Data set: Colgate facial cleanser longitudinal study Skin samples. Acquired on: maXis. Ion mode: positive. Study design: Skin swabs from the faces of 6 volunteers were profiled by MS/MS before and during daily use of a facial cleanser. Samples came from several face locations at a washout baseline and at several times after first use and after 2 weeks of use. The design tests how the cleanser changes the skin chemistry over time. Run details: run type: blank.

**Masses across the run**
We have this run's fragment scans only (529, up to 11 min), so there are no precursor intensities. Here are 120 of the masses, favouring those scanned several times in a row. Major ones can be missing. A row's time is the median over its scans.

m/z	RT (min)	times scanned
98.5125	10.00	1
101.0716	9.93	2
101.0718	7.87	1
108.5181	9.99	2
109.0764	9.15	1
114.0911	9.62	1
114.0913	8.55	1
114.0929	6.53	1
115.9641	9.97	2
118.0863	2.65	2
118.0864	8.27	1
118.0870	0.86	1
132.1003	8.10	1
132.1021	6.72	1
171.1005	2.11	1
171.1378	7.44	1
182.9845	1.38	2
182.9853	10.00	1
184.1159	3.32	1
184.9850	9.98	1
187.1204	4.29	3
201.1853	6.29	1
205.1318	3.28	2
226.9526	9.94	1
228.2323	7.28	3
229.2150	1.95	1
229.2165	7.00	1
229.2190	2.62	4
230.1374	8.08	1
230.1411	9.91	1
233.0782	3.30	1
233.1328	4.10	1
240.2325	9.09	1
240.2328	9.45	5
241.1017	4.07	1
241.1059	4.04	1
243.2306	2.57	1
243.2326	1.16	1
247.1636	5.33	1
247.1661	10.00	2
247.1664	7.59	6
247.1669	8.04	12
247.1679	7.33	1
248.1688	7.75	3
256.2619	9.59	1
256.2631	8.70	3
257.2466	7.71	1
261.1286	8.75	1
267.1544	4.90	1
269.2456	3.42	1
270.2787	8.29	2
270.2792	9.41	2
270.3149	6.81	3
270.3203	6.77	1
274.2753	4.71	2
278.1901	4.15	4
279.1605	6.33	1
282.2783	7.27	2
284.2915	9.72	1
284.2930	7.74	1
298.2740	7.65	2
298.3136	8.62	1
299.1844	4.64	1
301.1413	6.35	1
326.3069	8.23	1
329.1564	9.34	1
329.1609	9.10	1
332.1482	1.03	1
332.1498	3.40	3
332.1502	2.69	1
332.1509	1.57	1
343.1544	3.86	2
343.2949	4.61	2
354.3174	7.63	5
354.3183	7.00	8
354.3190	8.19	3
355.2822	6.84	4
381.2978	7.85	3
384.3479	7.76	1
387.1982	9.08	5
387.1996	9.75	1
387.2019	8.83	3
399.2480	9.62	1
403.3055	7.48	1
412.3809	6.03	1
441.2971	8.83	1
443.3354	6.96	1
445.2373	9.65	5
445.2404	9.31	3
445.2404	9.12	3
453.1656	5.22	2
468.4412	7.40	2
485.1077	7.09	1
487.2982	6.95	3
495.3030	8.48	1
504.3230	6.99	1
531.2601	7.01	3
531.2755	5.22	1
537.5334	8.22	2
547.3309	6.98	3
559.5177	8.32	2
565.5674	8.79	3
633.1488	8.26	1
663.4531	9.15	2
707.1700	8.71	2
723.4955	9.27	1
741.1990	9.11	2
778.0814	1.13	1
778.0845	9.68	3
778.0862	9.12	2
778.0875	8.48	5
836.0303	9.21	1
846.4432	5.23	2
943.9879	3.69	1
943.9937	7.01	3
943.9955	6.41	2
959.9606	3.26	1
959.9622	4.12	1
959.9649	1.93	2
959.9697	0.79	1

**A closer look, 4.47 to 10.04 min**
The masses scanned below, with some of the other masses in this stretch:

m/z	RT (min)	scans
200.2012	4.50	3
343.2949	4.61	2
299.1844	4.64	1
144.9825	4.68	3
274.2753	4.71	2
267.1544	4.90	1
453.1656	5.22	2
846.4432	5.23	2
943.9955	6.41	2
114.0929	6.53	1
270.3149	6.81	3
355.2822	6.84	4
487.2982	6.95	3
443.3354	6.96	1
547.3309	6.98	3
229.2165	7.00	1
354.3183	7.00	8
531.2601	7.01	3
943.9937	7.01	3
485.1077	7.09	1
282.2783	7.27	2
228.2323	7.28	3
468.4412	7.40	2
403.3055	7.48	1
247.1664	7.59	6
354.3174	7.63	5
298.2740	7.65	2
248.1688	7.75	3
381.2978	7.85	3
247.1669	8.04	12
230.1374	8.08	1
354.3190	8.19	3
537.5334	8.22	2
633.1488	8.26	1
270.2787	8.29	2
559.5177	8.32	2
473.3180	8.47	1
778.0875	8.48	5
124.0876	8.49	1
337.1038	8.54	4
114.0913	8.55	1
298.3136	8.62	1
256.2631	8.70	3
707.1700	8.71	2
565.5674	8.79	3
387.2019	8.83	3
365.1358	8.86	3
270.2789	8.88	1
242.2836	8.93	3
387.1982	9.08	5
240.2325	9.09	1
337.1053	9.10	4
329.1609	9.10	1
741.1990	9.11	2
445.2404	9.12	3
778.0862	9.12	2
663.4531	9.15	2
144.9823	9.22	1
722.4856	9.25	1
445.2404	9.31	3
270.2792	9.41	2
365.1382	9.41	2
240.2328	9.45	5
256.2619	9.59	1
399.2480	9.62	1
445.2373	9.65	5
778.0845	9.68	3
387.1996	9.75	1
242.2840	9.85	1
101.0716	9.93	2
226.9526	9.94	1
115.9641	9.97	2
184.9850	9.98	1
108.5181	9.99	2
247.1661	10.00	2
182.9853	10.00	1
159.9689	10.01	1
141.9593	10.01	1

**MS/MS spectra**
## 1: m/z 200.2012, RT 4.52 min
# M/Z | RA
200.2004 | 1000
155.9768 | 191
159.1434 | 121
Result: Best ion formula, uncertain: C12H26NO+. This scan alone may not settle the call.

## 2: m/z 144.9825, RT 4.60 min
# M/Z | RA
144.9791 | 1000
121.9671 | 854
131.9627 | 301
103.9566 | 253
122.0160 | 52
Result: Likely inorganic or metal-containing ion. (p = 0.80)

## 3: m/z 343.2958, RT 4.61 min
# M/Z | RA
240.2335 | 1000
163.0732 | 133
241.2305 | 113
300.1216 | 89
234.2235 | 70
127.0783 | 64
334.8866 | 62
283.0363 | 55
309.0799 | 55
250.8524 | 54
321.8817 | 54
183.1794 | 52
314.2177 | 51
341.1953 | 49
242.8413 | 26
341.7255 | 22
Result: Best ion formula, uncertain: C19H39N2O3+. This scan alone may not settle the call. (p = 0.87).
Peak formulas, by exact mass:
  m/z 240.2335 C15H30NO+

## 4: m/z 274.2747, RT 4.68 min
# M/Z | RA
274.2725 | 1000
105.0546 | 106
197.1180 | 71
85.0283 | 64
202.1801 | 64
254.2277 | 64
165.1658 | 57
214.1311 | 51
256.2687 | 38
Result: Best ion formula, uncertain: C16H36NO2+. This scan alone may not settle the call.

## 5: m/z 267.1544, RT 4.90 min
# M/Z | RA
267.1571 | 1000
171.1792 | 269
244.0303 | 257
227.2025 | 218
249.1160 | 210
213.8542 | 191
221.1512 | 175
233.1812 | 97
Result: Best ion formula, uncertain: C13H24NaO4+. This scan alone may not settle the call.

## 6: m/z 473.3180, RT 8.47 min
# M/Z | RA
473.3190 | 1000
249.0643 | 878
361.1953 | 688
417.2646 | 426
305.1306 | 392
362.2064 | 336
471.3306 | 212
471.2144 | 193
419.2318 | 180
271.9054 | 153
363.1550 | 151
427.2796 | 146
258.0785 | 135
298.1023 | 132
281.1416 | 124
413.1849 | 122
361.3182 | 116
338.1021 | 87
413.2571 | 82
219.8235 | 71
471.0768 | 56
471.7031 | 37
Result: Composition C29H46O3P+; not identified further. This scan alone may not settle the call. Some main peaks are unassigned, so the spectrum may be mixed.

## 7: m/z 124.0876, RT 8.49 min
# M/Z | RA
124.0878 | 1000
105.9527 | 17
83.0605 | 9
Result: Best ion formula, uncertain: C6H10N3+. This scan alone may not settle the call.

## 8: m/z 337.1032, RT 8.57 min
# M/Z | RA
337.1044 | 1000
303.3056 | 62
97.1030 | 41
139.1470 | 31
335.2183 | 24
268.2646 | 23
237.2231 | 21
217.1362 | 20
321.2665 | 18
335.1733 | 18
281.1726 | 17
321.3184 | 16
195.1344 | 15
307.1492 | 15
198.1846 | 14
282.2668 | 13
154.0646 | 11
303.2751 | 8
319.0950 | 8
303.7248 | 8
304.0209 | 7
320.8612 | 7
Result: Best ion formula, uncertain: C18H18NaO5+. This scan alone may not settle the call.

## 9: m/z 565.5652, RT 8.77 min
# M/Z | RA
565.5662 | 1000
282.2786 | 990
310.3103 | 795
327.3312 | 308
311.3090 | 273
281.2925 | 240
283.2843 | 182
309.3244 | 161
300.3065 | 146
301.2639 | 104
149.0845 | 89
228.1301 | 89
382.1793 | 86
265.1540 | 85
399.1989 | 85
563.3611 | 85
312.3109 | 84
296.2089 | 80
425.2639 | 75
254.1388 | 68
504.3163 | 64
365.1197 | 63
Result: Likely N-[2-(hexadecanoylamino)ethyl]octadecanamide, CCCCCCCCCCCCCCCCCC(=O)NCCNC(=O)CCCCCCCCCCCCCCC or a close isomer (C36H72N2O2, [M+H]+). (p = 0.74).
Peak formulas, by exact mass:
  m/z 281.2925 C18H37N2+
  m/z 282.2786 C18H36NO+
  m/z 309.3244 C20H41N2+
  m/z 310.3103 C20H40NO+
  m/z 565.5662 precursor

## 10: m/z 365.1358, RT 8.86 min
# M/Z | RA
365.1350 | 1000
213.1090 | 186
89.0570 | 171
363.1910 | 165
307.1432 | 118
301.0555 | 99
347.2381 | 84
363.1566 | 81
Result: Best ion formula, uncertain: C20H22NaO5+. This scan alone may not settle the call.

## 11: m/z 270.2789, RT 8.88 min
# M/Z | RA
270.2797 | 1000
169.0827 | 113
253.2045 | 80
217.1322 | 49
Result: Best ion formula, uncertain: C17H36NO+.

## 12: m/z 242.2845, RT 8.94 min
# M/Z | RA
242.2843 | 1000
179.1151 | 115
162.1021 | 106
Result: Composition C16H36N+; not identified further. This scan alone may not settle the call.

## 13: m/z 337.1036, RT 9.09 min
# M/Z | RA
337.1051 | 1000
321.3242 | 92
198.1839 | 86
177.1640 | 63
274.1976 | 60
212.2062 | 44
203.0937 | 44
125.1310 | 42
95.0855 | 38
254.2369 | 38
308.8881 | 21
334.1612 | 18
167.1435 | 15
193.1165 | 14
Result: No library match. No confident formula. Fragments with one fitting formula: 167.1435 C11H19O+, 125.1310 C9H17+, 95.0855 C7H11+.

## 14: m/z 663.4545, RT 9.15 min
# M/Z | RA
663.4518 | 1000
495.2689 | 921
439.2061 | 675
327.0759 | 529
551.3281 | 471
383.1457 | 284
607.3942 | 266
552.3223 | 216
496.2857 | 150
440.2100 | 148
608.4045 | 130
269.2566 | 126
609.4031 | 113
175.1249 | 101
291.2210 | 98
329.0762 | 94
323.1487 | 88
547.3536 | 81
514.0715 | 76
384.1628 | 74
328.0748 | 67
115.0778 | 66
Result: Tentatively Tris(2,4-di-tert-butylphenyl)phosphate, CC(C)(C)c1ccc(OP(=O)(Oc2ccc(C(C)(C)C)cc2C(C)(C)C)Oc2ccc(C(C)(C)C)cc2C(C)(C)C)c(C(C)(C)C)c1 (C42H63O4P, [M+H]+). (p = 0.62).
Peak formulas, by exact mass:
  m/z 327.0759 C18H16O4P+
  m/z 439.2061 C26H32O4P+
  m/z 495.2689 C30H40O4P+
  m/z 551.3281 C34H48O4P+
  m/z 607.3942 C38H56O4P+
  m/z 609.4031 C38H58O4P+
  m/z 663.4518 precursor
Structure candidates for C42H63O4P [M+H]+, most likely first:
  Tris(2,4-di-tert-butylphenyl)phosphate, CC(C)(C)c1ccc(OP(=O)(Oc2ccc(C(C)(C)C)cc2C(C)(C)C)Oc2ccc(C(C)(C)C)cc2C(C)(C)C)c(C(C)(C)C)c1: 0.62
  none of these: 0.38

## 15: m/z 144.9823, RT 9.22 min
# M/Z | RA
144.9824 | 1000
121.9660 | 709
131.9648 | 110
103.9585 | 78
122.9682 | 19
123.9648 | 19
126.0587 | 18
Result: Best ion formula, uncertain: C5H2N2NaS+. This scan alone may not settle the call.

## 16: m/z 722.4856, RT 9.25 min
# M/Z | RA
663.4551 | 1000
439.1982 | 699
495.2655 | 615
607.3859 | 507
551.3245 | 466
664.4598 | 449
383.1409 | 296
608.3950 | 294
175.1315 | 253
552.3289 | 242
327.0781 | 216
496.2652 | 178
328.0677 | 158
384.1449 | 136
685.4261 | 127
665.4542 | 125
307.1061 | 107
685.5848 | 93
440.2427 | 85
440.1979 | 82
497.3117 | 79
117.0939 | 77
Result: Best ion formula, uncertain: C44H69NO5P+. (p = 0.58).
Peak formulas, by exact mass:
  m/z 440.1979 C25H31NO4P+
  m/z 495.2655 C30H40O4P+
  m/z 551.3245 C34H48O4P+
  m/z 607.3859 C38H56O4P+
  m/z 663.4551 C42H64O4P+

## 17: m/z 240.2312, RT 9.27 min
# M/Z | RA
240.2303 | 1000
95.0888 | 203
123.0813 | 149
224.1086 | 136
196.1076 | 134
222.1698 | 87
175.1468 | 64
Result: Best ion formula, uncertain: C15H30NO+. This scan alone may not settle the call.

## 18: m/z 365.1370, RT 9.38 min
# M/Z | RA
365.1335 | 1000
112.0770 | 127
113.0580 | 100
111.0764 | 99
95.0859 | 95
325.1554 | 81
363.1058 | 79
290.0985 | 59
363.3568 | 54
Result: Best ion formula, uncertain: C20H22NaO5+. Another ion of the same compound would help confirm this.

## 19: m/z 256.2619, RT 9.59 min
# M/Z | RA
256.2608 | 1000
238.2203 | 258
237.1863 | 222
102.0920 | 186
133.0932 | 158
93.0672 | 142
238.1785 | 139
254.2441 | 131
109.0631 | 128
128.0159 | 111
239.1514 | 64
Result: Best ion formula, uncertain: C16H34NO+. This scan alone may not settle the call.

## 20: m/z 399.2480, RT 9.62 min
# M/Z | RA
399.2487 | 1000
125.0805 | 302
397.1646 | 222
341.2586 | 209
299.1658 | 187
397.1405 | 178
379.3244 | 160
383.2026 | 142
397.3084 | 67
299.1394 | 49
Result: Composition C18H40O7P+; not identified further. This scan alone may not settle the call.

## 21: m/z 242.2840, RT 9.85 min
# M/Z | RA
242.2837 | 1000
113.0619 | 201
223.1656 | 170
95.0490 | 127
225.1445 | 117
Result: Composition C16H36N+; not identified further.

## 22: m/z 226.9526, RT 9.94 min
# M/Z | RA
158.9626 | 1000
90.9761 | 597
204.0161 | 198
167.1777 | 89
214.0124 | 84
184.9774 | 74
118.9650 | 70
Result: Likely salt cluster ion. This scan alone may not settle the call. (p = 0.91)

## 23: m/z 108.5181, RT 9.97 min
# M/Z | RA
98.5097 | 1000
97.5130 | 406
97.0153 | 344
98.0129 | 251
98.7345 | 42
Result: Likely inorganic or metal-containing ion. This scan alone may not settle the call. (p = 0.76)

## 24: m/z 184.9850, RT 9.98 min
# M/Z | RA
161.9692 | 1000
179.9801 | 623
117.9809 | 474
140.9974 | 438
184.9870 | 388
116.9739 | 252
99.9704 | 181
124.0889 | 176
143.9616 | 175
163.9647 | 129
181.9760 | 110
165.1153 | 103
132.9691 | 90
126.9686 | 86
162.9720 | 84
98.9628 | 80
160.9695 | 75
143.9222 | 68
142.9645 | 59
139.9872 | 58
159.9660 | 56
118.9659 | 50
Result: Likely inorganic or metal-containing ion. (p = 0.80)

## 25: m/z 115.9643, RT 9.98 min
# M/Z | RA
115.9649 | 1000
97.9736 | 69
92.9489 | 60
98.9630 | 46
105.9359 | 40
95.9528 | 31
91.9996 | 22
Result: Likely inorganic or metal-containing ion. (p = 0.80)

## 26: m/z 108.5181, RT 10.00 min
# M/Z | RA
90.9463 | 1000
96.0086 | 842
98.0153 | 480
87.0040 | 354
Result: Likely inorganic or metal-containing ion. This scan alone may not settle the call. (p = 0.77)

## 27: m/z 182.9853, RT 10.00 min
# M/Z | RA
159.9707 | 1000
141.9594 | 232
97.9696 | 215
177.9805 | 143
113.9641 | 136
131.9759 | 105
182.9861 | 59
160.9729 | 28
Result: Likely inorganic or metal-containing ion. (p = 0.80)

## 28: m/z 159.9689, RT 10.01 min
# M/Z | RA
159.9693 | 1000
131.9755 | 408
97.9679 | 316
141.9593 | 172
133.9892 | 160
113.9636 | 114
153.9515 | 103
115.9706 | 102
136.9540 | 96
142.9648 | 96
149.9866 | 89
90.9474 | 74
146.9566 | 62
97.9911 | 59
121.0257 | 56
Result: Likely inorganic or metal-containing ion. (p = 0.80)

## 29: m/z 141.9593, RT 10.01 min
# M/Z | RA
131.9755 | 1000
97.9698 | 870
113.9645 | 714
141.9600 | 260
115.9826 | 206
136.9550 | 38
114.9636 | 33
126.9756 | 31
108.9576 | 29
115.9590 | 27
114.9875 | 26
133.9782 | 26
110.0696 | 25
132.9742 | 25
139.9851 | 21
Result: Likely inorganic or metal-containing ion. (p = 0.80)

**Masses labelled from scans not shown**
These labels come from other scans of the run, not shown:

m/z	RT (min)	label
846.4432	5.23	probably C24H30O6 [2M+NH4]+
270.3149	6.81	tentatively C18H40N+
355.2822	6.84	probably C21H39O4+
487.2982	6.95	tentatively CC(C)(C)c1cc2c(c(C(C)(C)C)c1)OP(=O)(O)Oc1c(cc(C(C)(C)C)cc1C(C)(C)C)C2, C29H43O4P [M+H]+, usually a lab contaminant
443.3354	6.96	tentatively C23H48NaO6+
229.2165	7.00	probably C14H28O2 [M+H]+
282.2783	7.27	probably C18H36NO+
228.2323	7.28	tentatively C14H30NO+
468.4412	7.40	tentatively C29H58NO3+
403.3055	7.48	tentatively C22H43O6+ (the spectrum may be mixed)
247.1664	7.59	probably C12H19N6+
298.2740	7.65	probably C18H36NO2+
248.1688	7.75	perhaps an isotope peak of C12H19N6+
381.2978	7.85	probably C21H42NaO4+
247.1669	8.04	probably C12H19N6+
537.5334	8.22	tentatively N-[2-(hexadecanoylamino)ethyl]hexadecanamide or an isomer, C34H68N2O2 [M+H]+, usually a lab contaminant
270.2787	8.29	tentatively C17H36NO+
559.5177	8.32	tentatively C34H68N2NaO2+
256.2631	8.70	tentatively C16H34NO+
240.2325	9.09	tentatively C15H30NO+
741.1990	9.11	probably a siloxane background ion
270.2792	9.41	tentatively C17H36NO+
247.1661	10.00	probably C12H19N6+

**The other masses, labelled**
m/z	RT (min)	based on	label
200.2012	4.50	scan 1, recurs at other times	tentatively C12H26NO+ (perhaps background, or a peak's tail)
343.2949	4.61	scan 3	tentatively C19H39N2O3+
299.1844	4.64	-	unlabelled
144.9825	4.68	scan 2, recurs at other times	probably an inorganic or metal-containing ion (perhaps background, or a peak's tail)
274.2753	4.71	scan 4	tentatively C16H36NO2+
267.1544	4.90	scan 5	tentatively C13H24NaO4+
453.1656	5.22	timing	probably [M+K]+ of the molecule that gives 846.4432 (C24H30O6)
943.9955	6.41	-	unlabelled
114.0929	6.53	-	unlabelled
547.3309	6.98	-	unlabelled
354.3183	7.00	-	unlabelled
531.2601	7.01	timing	probably [M+2Na-H]+ of the molecule that gives 487.2982 (C29H43O4P), usually a lab contaminant
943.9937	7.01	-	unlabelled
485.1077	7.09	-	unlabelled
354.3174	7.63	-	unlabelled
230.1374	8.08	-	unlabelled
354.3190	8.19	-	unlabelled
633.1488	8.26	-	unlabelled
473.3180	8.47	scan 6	probably C29H46O3P+ (the spectrum may be mixed)
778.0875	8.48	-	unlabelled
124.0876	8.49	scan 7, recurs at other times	tentatively C6H10N3+ (perhaps background, or a peak's tail)
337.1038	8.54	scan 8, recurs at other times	tentatively C18H18NaO5+ (perhaps background, or a peak's tail)
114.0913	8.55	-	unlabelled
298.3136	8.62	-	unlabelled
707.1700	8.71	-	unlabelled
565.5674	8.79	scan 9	likely N-[2-(hexadecanoylamino)ethyl]octadecanamide or an isomer, C36H72N2O2 [M+H]+, usually a lab contaminant
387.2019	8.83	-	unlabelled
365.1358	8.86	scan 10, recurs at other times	tentatively C20H22NaO5+ (perhaps background, or a peak's tail)
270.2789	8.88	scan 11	tentatively C17H36NO+
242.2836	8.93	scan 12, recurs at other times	probably C16H36N+ (perhaps background, or a peak's tail)
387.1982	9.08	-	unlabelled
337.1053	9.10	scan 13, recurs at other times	unlabelled (perhaps background, or a peak's tail)
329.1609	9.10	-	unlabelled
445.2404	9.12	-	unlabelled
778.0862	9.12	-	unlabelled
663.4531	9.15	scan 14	tentatively Tris(2,4-di-tert-butylphenyl)phosphate, C42H63O4P [M+H]+, usually a lab contaminant
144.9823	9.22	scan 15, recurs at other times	tentatively C5H2N2NaS+ (perhaps background, or a peak's tail)
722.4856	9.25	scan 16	tentatively C44H69NO5P+
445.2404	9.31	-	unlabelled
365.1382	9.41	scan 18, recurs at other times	tentatively C20H22NaO5+ (perhaps background, or a peak's tail)
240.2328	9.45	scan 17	tentatively C15H30NO+
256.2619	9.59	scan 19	tentatively C16H34NO+
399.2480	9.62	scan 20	probably C18H40O7P+
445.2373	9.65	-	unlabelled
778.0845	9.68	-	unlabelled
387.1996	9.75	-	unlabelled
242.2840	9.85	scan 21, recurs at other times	probably C16H36N+ (perhaps background, or a peak's tail)
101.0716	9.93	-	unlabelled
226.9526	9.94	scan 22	probably a salt cluster ion
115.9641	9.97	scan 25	probably an inorganic or metal-containing ion
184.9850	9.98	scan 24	probably an inorganic or metal-containing ion
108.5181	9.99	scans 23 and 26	probably an inorganic or metal-containing ion
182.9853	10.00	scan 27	probably an inorganic or metal-containing ion
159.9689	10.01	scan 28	probably an inorganic or metal-containing ion
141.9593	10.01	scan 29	probably an inorganic or metal-containing ion

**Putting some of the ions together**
- At 5.23 min, 2 masses probably come from one molecule, C24H30O6: 846.4432 [2M+NH4]+ and 453.1656 [M+K]+.
- At 6.95 min, 2 masses probably come from one molecule, tentatively CC(C)(C)c1cc2c(c(C(C)(C)C)c1)OP(=O)(O)Oc1c(cc(C(C)(C)C)cc1C(C)(C)C)C2 (C29H43O4P), usually a lab contaminant: 487.2982 [M+H]+ and 531.2601 [M+2Na-H]+.